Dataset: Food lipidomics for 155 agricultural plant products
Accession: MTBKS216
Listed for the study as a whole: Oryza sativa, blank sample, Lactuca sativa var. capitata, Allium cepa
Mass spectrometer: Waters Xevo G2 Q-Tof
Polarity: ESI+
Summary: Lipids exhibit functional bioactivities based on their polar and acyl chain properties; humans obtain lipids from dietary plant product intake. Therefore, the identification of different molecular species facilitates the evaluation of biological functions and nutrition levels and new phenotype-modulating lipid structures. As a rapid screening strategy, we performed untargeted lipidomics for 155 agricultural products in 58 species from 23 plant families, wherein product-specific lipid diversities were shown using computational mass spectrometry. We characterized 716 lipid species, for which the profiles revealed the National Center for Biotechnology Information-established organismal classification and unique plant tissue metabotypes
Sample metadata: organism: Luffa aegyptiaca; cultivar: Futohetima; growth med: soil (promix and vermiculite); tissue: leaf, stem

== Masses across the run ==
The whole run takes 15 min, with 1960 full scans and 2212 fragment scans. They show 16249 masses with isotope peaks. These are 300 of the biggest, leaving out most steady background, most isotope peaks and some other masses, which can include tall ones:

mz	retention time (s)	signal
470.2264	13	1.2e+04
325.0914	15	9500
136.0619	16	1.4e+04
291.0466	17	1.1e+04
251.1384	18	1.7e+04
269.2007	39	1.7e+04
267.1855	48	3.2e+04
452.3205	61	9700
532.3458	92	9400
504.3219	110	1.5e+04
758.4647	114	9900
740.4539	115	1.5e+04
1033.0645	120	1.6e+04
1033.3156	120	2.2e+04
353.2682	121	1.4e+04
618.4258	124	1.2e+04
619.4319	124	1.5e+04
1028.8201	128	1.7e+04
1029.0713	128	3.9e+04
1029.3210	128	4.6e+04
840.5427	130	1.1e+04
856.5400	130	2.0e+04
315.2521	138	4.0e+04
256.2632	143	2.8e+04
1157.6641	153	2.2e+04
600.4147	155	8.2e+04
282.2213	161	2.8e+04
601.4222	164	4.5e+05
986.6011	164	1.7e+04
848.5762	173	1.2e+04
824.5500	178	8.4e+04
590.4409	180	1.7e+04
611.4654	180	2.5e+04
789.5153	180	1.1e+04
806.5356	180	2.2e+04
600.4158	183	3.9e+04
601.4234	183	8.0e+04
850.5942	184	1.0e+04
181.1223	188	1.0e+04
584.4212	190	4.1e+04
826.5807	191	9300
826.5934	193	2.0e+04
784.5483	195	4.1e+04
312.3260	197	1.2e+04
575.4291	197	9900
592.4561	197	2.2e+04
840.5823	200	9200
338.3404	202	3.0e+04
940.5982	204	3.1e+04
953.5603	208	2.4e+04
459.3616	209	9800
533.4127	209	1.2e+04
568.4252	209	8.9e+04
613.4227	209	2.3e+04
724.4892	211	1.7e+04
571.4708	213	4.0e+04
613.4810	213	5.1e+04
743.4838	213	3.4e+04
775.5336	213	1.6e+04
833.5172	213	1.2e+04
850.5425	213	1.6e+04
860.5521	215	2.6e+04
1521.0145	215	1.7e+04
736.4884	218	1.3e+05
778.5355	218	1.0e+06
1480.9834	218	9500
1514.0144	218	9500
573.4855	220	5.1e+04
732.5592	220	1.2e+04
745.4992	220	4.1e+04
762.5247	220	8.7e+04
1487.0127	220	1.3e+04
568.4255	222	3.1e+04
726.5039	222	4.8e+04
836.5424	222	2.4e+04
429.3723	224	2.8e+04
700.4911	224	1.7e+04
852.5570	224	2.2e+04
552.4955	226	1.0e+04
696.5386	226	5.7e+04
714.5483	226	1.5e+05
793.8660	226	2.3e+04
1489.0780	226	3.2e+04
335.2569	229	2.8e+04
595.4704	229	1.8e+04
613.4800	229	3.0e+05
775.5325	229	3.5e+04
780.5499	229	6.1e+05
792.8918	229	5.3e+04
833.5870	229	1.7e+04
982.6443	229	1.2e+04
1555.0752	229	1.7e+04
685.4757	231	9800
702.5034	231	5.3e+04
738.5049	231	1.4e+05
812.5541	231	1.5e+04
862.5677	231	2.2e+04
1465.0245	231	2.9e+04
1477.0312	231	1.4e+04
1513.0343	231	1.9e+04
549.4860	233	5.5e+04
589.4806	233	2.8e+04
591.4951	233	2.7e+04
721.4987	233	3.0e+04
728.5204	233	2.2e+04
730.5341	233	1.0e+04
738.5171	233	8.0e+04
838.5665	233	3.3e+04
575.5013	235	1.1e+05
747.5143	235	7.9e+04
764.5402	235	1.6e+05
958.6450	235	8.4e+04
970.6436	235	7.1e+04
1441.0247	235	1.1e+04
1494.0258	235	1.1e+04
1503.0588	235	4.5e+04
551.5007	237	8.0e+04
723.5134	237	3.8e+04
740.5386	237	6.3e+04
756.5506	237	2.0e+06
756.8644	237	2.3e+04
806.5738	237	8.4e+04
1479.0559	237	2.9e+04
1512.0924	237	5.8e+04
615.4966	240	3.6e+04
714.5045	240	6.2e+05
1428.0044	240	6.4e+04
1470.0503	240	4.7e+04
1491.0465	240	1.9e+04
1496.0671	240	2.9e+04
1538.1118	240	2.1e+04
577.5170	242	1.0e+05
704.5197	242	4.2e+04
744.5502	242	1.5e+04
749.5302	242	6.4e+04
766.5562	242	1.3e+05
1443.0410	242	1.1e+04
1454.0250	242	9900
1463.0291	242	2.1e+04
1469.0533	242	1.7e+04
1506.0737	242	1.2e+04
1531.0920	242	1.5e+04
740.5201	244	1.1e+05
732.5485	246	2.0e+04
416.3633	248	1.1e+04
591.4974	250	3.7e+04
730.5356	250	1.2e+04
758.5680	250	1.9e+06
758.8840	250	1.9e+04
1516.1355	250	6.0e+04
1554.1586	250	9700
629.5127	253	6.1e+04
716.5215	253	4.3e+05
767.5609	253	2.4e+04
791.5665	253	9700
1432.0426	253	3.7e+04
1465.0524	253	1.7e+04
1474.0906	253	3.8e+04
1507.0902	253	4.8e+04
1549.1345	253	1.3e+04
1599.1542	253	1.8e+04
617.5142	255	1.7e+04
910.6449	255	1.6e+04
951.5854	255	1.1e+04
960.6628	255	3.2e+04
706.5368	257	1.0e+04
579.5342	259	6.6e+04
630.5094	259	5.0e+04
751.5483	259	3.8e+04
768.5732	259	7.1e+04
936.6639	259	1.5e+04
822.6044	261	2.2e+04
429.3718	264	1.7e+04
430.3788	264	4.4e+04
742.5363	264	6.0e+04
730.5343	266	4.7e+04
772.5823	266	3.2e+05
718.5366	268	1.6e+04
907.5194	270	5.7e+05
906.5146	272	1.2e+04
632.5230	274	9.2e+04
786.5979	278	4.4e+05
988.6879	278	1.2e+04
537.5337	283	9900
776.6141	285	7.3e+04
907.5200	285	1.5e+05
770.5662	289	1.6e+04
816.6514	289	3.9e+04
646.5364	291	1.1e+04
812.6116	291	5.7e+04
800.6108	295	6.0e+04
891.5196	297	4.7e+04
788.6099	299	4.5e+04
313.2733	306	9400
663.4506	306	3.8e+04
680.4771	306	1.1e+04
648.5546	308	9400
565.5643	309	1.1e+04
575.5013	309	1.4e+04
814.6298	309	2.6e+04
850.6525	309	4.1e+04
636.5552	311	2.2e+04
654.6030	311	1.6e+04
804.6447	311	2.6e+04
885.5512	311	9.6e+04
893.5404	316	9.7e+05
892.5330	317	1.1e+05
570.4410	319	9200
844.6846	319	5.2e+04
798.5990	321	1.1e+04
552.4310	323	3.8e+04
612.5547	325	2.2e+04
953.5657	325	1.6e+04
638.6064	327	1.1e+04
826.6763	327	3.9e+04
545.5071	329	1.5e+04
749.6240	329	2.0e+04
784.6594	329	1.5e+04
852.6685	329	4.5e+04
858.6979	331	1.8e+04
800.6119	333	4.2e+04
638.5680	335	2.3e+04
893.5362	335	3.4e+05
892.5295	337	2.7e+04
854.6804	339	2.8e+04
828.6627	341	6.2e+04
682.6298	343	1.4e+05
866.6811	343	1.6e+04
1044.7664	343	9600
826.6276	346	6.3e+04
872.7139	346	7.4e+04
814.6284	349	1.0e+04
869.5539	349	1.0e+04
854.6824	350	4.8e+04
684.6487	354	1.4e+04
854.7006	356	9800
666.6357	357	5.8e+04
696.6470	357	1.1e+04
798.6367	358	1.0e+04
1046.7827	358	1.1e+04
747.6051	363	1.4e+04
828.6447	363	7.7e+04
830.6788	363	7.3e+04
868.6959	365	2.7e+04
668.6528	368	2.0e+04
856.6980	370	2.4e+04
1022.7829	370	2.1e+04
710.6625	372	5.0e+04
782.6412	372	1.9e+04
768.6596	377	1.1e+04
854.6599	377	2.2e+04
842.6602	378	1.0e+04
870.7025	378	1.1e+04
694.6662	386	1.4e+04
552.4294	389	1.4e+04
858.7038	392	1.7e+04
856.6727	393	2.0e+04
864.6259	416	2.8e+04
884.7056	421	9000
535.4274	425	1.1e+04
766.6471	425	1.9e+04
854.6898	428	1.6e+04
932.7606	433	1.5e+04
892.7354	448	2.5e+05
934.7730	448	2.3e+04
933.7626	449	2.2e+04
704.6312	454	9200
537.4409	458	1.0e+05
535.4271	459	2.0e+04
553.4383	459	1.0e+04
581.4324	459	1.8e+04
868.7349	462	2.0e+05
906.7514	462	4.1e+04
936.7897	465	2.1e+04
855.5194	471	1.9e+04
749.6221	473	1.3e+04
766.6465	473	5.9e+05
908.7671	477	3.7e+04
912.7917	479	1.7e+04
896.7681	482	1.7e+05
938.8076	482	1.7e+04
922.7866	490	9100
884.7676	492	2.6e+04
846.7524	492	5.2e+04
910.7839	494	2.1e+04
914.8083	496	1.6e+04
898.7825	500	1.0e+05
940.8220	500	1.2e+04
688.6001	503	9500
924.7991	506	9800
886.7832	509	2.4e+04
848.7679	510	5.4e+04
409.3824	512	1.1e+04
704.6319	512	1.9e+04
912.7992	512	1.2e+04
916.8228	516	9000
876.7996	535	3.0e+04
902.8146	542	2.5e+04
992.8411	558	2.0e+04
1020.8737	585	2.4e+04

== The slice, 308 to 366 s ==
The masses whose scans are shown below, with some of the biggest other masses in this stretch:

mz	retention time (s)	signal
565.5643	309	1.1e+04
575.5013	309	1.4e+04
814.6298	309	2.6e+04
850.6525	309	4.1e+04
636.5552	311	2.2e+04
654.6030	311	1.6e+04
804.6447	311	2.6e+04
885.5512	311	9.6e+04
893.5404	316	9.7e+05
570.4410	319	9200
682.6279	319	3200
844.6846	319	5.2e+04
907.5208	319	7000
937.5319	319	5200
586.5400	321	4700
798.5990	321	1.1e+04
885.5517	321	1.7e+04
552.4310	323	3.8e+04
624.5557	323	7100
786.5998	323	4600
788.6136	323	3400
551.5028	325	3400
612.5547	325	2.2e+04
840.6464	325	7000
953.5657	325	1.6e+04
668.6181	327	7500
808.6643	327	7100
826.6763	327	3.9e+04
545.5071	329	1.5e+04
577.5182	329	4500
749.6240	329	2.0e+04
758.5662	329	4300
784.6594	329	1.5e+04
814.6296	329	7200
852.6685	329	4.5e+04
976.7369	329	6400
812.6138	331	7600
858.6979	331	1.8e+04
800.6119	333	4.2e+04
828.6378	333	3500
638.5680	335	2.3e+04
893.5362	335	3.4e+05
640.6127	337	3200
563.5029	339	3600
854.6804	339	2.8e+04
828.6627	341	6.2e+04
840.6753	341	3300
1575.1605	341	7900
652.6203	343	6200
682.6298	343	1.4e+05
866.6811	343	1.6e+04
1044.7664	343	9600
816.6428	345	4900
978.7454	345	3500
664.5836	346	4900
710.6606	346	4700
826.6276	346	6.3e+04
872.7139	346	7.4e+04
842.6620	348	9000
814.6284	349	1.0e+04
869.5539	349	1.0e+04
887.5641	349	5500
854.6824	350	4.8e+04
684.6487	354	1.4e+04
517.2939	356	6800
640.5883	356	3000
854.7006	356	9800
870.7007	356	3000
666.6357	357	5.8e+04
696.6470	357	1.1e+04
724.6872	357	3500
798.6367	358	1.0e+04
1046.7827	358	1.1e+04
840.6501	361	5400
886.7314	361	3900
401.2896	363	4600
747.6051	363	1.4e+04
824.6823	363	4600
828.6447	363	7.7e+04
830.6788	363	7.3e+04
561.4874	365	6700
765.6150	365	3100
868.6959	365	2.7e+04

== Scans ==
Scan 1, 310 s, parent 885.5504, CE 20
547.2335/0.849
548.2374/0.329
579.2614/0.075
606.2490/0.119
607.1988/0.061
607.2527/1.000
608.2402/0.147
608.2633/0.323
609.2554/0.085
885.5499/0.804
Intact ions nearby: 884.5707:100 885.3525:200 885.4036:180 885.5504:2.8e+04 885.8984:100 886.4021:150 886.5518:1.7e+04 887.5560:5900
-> Ion C55H73N4O6+, likely [M+H]+ of C55H72N4O6; structure open. Likely class: Tetrapyrroles and derivatives.
Assigned peaks: 885.5499 = C55H73N4O6+ (precursor); 608.2633 = C35H36N4O6+•; 607.2527 = C35H35N4O6+; 606.2490 = C35H34N4O6+•; 579.2614 = C34H35N4O5+; 547.2335 = C33H31N4O4+

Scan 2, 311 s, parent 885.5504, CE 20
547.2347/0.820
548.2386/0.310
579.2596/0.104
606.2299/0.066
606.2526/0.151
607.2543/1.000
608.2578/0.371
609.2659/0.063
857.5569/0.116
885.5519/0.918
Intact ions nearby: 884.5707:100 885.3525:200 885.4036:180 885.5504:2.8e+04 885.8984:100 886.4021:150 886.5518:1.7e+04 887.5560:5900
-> Ion C55H73N4O6+, likely [M+H]+ of C55H72N4O6; structure open. Likely class: Tetrapyrroles and derivatives.
Assigned peaks: 885.5519 = C55H73N4O6+ (precursor); 857.5569 = C54H73N4O5+ loss of CO; 607.2543 = C35H35N4O6+; 579.2596 = C34H35N4O5+; 547.2347 = C33H31N4O4+

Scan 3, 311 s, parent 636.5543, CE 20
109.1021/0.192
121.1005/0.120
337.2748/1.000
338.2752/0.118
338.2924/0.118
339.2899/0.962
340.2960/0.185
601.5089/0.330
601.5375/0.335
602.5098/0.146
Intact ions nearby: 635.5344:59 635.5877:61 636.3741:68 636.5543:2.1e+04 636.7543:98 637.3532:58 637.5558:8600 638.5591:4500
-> Ion C39H74NO5+, likely [M+NH4]+ of C39H70O5; structure open. Likely class: Glycerolipids. This scan alone may not settle the call.
Assigned peaks: 339.2899 = C21H39O3+; 337.2748 = C21H37O3+; 109.1021 = C8H13+

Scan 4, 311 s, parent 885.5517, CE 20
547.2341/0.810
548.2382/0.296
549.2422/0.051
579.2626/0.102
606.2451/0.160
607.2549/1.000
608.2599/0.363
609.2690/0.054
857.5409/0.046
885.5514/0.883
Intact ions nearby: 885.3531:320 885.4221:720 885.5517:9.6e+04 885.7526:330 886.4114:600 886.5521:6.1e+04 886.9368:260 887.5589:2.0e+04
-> Ion C55H73N4O6+, likely [M+H]+ of C55H72N4O6; structure open. Likely class: Tetrapyrroles and derivatives.
Assigned peaks: 885.5514 = C55H73N4O6+ (precursor); 609.2690 = C35H37N4O6+; 607.2549 = C35H35N4O6+; 606.2451 = C35H34N4O6+•; 579.2626 = C34H35N4O5+; 547.2341 = C33H31N4O4+

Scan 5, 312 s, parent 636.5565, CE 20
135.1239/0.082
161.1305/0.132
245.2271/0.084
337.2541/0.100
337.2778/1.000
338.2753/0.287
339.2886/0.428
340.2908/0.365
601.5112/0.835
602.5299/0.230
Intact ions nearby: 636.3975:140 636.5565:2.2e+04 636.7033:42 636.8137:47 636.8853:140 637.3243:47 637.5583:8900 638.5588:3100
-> Composition C39H74NO5+; not identified further. Likely class: Glycerolipids. This scan alone may not settle the call.
Assigned peaks: 602.5299 = C39H70O4+•; 339.2886 = C21H39O3+; 337.2778 = C24H35N+•; 337.2541 = C24H33O+; 245.2271 = C18H29+

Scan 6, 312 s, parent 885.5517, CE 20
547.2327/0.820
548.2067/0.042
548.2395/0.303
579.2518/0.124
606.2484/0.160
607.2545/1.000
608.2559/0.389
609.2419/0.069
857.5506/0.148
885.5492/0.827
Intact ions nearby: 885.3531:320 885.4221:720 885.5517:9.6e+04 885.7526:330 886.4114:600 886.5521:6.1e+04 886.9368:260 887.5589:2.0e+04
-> Ion C55H73N4O6+, likely [M+H]+ of C55H72N4O6; structure open. Likely class: Tetrapyrroles and derivatives.
Assigned peaks: 885.5492 = C55H73N4O6+ (precursor); 607.2545 = C35H35N4O6+; 606.2484 = C35H34N4O6+•; 579.2518 = C35H35N2O6+; 548.2395 = C33H32N4O4+•; 548.2067 = C34H30NO6+; 547.2327 = C33H31N4O4+

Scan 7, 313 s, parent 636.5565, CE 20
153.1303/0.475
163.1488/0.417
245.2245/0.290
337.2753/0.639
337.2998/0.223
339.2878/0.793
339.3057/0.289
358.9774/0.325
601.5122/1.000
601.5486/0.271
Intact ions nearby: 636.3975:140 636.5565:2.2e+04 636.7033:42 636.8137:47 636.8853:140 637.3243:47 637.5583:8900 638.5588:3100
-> Composition C39H74NO5+; not identified further. This scan alone may not settle the call.

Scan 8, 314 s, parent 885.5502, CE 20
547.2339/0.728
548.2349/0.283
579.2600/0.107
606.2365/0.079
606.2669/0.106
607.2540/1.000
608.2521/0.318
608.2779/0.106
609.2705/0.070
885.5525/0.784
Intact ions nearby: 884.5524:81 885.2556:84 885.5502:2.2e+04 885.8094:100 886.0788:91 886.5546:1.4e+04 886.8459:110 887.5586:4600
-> Ion C55H73N4O6+, likely [M+H]+ of C55H72N4O6; structure open. Likely class: Tetrapyrroles and derivatives.
Assigned peaks: 885.5525 = C55H73N4O6+ (precursor); 609.2705 = C35H37N4O6+; 608.2779 = C36H38N3O6+; 607.2540 = C35H35N4O6+; 579.2600 = C34H35N4O5+; 547.2339 = C33H31N4O4+

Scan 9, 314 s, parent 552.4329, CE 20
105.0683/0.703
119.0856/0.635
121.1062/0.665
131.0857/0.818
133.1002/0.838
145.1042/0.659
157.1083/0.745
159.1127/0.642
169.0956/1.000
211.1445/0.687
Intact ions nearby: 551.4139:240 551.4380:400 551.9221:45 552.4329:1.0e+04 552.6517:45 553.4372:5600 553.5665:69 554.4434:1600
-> Fragments with one fitting formula: 131.0857 C10H11+, 119.0856 C9H11+.

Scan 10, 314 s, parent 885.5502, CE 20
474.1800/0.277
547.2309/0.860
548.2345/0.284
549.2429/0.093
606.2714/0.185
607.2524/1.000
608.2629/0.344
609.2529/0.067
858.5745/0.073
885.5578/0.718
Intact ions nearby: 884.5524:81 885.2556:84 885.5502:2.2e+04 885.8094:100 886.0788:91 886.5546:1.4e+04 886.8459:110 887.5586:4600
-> Ion C55H73N4O6+, likely [M+H]+ of C55H72N4O6; structure open. Likely class: Tetrapyrroles and derivatives.
Assigned peaks: 885.5578 = C55H73N4O6+ (precursor); 608.2629 = C35H36N4O6+•; 607.2524 = C35H35N4O6+; 606.2714 = C37H38N2O6+•; 547.2309 = C33H31N4O4+; 474.1800 = C30H24N3O3+

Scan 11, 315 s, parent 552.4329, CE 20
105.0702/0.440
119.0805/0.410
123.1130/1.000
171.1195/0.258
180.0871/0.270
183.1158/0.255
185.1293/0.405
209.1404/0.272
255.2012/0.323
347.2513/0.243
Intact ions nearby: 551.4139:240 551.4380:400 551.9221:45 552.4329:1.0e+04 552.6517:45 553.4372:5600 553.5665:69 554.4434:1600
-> Fragments with one fitting formula: 105.0702 C8H9+.

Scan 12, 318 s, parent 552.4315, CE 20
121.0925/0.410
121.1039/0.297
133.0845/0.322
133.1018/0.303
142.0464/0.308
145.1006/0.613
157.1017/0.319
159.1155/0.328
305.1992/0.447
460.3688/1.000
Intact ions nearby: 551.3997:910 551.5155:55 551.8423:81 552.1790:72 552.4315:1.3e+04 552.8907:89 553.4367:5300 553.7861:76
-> Fragments with one fitting formula: 157.1017 C12H13+, 145.1006 C11H13+, 133.1018 C10H13+.

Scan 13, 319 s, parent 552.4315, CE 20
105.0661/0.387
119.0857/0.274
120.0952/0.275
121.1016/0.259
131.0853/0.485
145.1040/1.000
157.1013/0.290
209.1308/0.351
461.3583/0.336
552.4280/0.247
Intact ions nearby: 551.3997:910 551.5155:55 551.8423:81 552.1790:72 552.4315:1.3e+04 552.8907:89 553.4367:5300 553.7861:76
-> Fragments with one fitting formula: 157.1013 C12H13+, 131.0853 C10H11+, 119.0857 C9H11+.

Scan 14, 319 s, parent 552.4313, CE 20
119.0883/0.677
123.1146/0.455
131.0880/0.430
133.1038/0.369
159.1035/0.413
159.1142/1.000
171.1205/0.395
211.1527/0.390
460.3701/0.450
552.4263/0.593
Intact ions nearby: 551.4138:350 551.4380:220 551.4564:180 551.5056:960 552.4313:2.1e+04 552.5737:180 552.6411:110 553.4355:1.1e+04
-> Unknown.

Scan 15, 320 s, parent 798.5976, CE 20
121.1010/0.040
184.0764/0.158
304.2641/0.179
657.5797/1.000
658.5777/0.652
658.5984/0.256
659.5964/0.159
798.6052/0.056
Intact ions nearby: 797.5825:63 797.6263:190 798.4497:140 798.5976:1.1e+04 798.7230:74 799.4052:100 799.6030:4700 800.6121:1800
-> Tentative composition C45H85NO8P+. Likely class: Glycerophospholipids. This scan alone may not settle the call.
Assigned peaks: 798.6052 = C45H85NO8P+ (precursor); 659.5964 = C43H79O4+ loss of C2H6NO4P; 658.5777 = C42H76NO4+ loss of C3H9O4P; 657.5797 = C43H77O4+ loss of C2H8NO4P; 304.2641 = C20H34NO+; 184.0764 = C12H10NO+

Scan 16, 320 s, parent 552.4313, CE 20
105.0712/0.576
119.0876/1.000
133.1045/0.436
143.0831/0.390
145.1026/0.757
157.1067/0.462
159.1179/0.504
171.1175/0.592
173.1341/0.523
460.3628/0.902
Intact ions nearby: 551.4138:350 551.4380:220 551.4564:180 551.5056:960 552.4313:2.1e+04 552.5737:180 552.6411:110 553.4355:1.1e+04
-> Fragments with one fitting formula: 171.1175 C13H15+.

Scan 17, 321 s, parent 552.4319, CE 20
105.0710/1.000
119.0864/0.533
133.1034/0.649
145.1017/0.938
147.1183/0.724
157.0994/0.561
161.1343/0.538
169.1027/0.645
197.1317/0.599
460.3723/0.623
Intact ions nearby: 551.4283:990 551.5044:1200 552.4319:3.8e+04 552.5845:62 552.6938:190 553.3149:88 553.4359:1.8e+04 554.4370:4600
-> Fragments with one fitting formula: 145.1017 C11H13+, 119.0864 C9H11+.

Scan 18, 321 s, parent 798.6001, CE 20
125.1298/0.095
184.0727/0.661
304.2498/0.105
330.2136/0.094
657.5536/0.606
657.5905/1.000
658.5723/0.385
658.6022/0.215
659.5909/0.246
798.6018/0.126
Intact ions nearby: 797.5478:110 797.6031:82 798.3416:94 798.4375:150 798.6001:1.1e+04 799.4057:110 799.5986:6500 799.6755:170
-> Tentative composition C45H85NO8P+.

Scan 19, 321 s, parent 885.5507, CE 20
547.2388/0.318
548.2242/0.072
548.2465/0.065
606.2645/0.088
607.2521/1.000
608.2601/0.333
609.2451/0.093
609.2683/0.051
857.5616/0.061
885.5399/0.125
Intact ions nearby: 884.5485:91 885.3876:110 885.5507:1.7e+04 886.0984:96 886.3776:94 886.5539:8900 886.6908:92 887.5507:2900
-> Ion C55H73N4O6+, likely [M+H]+ of C55H72N4O6; structure open. Likely class: Tetrapyrroles and derivatives.
Assigned peaks: 857.5616 = C54H73N4O5+ loss of CO; 609.2683 = C35H37N4O6+; 608.2601 = C35H36N4O6+•; 607.2521 = C35H35N4O6+; 548.2465 = C35H34NO5+

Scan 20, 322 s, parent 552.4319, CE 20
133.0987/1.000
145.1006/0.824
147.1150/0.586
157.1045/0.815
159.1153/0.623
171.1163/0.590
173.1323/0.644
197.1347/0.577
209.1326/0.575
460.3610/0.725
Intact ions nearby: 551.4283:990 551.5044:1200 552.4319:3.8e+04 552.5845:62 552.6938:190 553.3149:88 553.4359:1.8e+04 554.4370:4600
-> Fragments with one fitting formula: 173.1323 C13H17+, 171.1163 C13H15+, 145.1006 C11H13+.

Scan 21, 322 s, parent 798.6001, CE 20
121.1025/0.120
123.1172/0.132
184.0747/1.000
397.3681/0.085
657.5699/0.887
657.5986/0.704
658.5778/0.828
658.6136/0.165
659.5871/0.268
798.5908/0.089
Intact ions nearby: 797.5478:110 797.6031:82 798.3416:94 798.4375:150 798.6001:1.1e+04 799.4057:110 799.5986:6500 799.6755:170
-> Tentative composition C45H85NO8P+. Likely class: Glycerophospholipids. This scan alone may not settle the call.
Assigned peaks: 658.6136 = C43H80NO3+ loss of C2H5O5P; 658.5778 = C42H76NO4+ loss of C3H9O4P; 397.3681 = C25H49O3+; 184.0747 = C12H10NO+; 123.1172 = C9H15+

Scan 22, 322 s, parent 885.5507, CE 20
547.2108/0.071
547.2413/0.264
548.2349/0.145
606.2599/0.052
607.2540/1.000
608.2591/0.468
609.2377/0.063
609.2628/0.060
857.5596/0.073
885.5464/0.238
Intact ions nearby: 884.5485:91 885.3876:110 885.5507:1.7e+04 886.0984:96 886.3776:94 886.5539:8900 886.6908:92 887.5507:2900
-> Ion C55H73N4O6+, likely [M+H]+ of C55H72N4O6; structure open. Likely class: Tetrapyrroles and derivatives. This scan alone may not settle the call.
Chance of each structure for C55H72N4O6 [M+H]+: Pheophytin-b, C=Cc1c(C)c2cc3nc(c4c5[nH]c(cc6nc(cc1[nH]2)C(C=O)=C6CC)c(C)c5C(=O)C4C(=O)OC)C(CCC(=O)OCC=C(C)CCCC(C)CCCC(C)CCCC(C)C)C3C: 0.11; C=Cc1c(C=O)c2cc3nc(c4c5[nH]c(cc6nc(cc1[nH]2)C(C)=C6CC)c(C)c5C(=O)C4C(=O)OC)C(CCC(=O)OCC=C(C)CCCC(C)CCCC(C)CCCC(C)C)C3C: 0.04; none of these: 0.85
Assigned peaks: 885.5464 = C55H73N4O6+ (precursor); 857.5596 = C54H73N4O5+ loss of CO; 607.2540 = C35H35N4O6+; 606.2599 = C36H36N3O6+; 547.2108 = C35H31O6+

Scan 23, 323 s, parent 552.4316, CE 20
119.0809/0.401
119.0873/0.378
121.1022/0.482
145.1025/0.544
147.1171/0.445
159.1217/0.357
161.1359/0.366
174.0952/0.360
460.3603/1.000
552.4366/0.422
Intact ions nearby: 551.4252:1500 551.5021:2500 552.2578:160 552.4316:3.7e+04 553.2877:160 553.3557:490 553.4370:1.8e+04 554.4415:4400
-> Fragments with one fitting formula: 147.1171 C11H15+, 119.0809 C4H11N2O2+.

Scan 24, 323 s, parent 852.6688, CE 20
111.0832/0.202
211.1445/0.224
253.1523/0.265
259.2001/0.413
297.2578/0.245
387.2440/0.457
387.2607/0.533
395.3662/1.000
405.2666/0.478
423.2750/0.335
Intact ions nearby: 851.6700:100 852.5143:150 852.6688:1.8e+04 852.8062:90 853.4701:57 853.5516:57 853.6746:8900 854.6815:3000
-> Composition C53H90NO7+; not identified further. Likely class: Steroids and steroid derivatives. This scan alone may not settle the call.
Assigned peaks: 423.2750 = C24H39O6+; 405.2666 = C27H35NO2+•; 395.3662 = C29H47+; 297.2578 = C22H33+

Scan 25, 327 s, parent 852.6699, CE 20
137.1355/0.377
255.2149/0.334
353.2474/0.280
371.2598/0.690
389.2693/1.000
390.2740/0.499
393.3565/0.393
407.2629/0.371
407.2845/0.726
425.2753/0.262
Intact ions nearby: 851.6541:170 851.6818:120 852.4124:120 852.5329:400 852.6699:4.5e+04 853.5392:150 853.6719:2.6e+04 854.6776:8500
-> Composition C53H90NO7+; not identified further. This scan alone may not settle the call.

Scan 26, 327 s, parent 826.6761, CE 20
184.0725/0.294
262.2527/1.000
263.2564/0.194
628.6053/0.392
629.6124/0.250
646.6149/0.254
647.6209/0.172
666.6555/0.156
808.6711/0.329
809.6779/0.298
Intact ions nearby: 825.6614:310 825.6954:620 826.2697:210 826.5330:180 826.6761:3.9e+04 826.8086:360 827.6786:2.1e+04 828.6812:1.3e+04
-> A weak lead: HexCer 42:2;O3, C48H91NO9, [M+H]+.
Assigned peaks: 809.6779 = C48H91NO8+•; 808.6711 = C48H90NO8+ loss of H2O; 666.6555 = C46H84NO+; 646.6149 = C42H80NO3+ loss of C6H12O6; 629.6124 = C42H79NO2+•; 628.6053 = C42H78NO2+ loss of C6H14O7; 262.2527 = C18H32N+

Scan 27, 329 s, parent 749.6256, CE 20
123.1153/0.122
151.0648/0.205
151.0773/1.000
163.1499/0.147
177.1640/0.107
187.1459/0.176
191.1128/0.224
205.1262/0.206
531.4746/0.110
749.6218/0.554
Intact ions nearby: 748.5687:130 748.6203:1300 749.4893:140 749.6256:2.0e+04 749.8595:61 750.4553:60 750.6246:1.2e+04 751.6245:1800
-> Tentative composition C53H81O2+. This scan alone may not settle the call. Some main peaks are unassigned, so the spectrum may be mixed.

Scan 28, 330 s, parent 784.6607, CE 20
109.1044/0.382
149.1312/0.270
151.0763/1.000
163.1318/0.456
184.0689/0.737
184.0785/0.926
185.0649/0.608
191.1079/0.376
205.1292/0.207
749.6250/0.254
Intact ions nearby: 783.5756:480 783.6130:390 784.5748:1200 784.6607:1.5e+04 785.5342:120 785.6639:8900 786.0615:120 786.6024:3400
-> Neutral losses: H2O + NH3 to 749.6250. Fragments with one fitting formula: 151.0763 C9H11O2+.

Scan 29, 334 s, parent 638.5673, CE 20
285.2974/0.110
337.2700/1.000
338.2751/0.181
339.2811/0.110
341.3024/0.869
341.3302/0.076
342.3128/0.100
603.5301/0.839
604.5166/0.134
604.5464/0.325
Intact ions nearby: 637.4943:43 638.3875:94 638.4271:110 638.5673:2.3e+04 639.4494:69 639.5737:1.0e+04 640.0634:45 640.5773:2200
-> Composition C39H76NO5+; not identified further. This scan alone may not settle the call.

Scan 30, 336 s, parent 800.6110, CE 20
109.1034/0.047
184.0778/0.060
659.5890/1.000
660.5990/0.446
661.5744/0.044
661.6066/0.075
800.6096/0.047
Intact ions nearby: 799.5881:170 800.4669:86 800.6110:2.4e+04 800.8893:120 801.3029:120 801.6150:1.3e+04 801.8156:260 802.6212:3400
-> Composition C45H87NO8P+; not identified further. Likely class: Glycerophospholipids.
Assigned peaks: 800.6096 = C45H87NO8P+ (precursor); 661.5744 = C42H77O5+ loss of C3H10NO3P

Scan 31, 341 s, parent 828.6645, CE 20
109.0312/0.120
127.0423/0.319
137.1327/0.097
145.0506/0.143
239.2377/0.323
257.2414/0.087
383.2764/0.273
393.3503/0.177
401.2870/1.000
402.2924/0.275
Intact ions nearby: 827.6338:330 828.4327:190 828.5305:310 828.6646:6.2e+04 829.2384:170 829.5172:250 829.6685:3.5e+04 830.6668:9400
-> Composition C51H90NO7+; not identified further. This scan alone may not settle the call.

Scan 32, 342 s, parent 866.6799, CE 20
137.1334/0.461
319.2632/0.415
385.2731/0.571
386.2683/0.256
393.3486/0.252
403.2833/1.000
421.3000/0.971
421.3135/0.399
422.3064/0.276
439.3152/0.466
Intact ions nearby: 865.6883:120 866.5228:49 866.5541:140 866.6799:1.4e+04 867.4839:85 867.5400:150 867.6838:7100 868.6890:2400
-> Fragments with one fitting formula: 137.1334 C10H17+.

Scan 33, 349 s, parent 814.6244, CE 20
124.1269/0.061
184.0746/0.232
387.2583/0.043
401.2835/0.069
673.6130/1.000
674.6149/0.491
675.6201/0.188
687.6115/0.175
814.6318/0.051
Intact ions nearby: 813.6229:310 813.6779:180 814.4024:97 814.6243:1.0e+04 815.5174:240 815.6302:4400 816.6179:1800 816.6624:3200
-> Composition C46H89NO8P+; not identified further. Likely class: Glycerophospholipids.
Assigned peaks: 814.6318 = C46H89NO8P+ (precursor); 673.6130 = C44H81O4+ loss of C2H8NO4P; 184.0746 = C12H10NO+

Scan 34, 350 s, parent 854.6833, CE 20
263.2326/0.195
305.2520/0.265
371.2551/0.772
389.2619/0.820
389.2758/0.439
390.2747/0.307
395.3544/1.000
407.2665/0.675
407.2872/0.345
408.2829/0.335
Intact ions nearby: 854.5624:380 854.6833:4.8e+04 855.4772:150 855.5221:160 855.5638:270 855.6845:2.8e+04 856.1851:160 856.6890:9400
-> Tentative composition C53H92NO7+. This scan alone may not settle the call.
Assigned peaks: 408.2829 = C31H36+•; 407.2665 = C23H37NO5+•; 390.2747 = C24H38O4+•

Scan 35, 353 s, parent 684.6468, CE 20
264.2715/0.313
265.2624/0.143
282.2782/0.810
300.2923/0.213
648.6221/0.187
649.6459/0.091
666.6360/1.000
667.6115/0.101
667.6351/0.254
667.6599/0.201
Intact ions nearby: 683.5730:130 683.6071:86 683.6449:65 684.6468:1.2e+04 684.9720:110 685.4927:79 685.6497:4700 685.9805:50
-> Ion C42H86NO5+, likely [M+H]+ of C42H85NO5; structure open. This scan alone may not settle the call.
Assigned peaks: 666.6360 = C42H84NO4+ loss of H2O; 282.2782 = C18H36NO+

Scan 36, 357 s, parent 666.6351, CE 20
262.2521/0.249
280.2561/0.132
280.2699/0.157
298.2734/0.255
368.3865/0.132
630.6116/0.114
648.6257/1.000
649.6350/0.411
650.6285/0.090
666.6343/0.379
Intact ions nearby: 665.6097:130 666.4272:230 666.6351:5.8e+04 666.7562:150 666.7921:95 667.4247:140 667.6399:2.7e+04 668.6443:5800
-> A weak lead: Cer 42:1;O3, C42H83NO4, [M+H]+.
Assigned peaks: 666.6343 = C42H84NO4+ (precursor); 648.6257 = C42H82NO3+ loss of H2O; 368.3865 = C24H50NO+; 298.2734 = C18H36NO2+; 262.2521 = C18H32N+

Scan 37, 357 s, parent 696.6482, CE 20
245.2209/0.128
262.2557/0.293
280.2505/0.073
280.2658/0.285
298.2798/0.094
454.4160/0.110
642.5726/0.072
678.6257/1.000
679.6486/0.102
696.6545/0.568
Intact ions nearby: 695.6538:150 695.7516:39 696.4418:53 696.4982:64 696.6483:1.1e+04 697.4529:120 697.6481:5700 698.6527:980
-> Tentative composition C43H86NO5+. This scan alone may not settle the call. Some main peaks are unassigned, so the spectrum may be mixed.

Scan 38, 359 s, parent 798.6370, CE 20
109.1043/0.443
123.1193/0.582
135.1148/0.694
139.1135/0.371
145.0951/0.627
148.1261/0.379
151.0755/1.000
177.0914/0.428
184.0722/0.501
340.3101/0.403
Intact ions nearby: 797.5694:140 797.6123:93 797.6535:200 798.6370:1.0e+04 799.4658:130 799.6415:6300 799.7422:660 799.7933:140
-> ether phosphatidylcholine; PC O-38:3; C46H88NO7P; [M+H]+. Only the total of carbons and double bonds is known.
Assigned peaks: 177.0914 = C11H13O2+; 151.0755 = C9H11O2+

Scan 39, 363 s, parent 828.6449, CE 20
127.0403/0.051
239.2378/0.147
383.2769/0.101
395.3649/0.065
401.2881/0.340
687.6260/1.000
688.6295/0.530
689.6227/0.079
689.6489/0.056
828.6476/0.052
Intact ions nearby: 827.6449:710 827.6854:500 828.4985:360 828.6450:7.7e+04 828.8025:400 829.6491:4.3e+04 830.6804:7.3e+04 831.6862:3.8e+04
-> [M+H]+ of PE 42:2, C47H90NO8P (rule-based lipid annotation). Sum composition; the individual chains are not resolved.
Assigned peaks: 828.6476 = C47H91NO8P+ (precursor); 689.6227 = C41H86O5P+ loss of C6H5NO3; 687.6260 = C45H83O4+ loss of C2H8NO4P; 395.3649 = C29H47+; 239.2378 = C16H31O+

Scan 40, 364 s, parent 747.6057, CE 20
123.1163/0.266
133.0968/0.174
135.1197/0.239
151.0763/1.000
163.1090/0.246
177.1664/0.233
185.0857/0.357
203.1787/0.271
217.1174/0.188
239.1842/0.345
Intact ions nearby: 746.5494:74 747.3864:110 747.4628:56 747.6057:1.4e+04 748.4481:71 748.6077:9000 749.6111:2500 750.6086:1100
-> Fragments with one fitting formula: 151.0763 C9H11O2+, 133.0968 C5H13N2O2+, 123.1163 C9H15+.

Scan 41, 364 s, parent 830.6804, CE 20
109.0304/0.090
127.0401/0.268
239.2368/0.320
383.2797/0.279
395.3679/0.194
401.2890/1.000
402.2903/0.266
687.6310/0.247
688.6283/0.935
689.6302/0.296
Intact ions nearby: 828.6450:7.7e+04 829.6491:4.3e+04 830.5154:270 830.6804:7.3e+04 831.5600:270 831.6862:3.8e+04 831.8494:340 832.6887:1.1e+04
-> Ion C51H92NO7+, likely [M+NH4]+ of C51H88O7; structure open. Likely class: Steroids and steroid derivatives.
Chance of each structure for C51H88O7 [M+NH4]+: CCCCCCCCCCCCCCCC(=O)OCC1OC(OC2CCC3(C)C(CC=C4C3CCC3(C)C4CCC3C(C)C=CC(CC)C(C)C)C2)C(O)C(O)C1O: 0.19; none of these: 0.81
Assigned peaks: 687.6310 = C45H83O4+ loss of C6H9NO3; 401.2890 = C22H41O6+; 395.3679 = C29H47+; 383.2797 = C22H39O5+; 239.2368 = C16H31O+

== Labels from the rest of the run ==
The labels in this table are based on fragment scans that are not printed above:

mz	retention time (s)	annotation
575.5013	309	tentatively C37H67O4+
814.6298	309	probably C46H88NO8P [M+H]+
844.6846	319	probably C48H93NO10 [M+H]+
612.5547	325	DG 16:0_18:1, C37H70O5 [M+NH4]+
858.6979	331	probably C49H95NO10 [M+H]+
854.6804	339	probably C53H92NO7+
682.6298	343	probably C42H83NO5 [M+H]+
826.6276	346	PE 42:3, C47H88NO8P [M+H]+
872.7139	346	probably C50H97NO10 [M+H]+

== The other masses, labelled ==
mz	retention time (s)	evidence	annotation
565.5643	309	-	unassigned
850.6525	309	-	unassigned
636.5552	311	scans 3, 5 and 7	probably C39H70O5 [M+NH4]+
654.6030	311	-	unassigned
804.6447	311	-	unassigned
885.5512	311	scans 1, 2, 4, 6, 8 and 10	probably C55H72N4O6 [M+H]+
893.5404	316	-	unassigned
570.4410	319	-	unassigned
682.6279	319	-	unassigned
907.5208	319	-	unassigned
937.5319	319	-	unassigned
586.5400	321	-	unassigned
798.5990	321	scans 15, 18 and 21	tentatively C45H85NO8P+
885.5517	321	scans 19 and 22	probably C55H72N4O6 [M+H]+
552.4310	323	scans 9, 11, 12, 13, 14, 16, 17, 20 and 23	unassigned
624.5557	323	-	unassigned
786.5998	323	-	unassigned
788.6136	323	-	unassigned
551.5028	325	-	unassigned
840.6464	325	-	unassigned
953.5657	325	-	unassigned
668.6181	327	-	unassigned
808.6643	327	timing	probably [M+H-H2O]+ of the molecule that gives 826.6763 (tentatively HexCer 42:2;O3)
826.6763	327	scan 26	tentatively HexCer 42:2;O3, C48H91NO9 [M+H]+
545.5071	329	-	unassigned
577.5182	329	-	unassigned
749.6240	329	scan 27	tentatively C53H81O2+ (the spectrum may be mixed)
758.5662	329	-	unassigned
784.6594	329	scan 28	unassigned
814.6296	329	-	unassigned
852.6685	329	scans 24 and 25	probably C53H90NO7+
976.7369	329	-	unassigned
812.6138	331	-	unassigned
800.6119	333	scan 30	C45H87NO8P+
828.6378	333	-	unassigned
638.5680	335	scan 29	probably C39H76NO5+
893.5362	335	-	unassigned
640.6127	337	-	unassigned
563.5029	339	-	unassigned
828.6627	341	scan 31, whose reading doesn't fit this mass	unassigned
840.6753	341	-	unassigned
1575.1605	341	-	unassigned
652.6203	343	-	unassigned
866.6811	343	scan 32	unassigned
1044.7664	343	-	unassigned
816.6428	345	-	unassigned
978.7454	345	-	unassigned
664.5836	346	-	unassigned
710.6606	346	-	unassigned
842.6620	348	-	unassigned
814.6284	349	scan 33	C46H89NO8P+
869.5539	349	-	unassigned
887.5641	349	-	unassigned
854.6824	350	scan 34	tentatively C53H92NO7+
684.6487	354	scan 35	probably C42H85NO5 [M+H]+
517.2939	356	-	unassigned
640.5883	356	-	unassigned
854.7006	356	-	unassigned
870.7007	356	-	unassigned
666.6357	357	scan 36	tentatively Cer 42:1;O3, C42H83NO4 [M+H]+
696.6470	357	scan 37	tentatively C43H86NO5+ (the spectrum may be mixed)
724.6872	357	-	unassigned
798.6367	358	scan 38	PC O-38:3, C46H88NO7P [M+H]+
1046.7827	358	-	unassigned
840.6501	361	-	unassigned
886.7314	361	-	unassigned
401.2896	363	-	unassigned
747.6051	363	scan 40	unassigned
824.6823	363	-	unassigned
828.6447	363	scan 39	PE 42:2, C47H90NO8P [M+H]+
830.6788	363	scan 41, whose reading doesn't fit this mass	unassigned
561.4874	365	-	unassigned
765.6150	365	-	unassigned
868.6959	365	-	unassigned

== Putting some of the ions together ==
- At 327 s, 2 masses probably come from one molecule, tentatively HexCer 42:2;O3 (C48H91NO9): 826.6763 [M+H]+ and 808.6643 [M+H-H2O]+.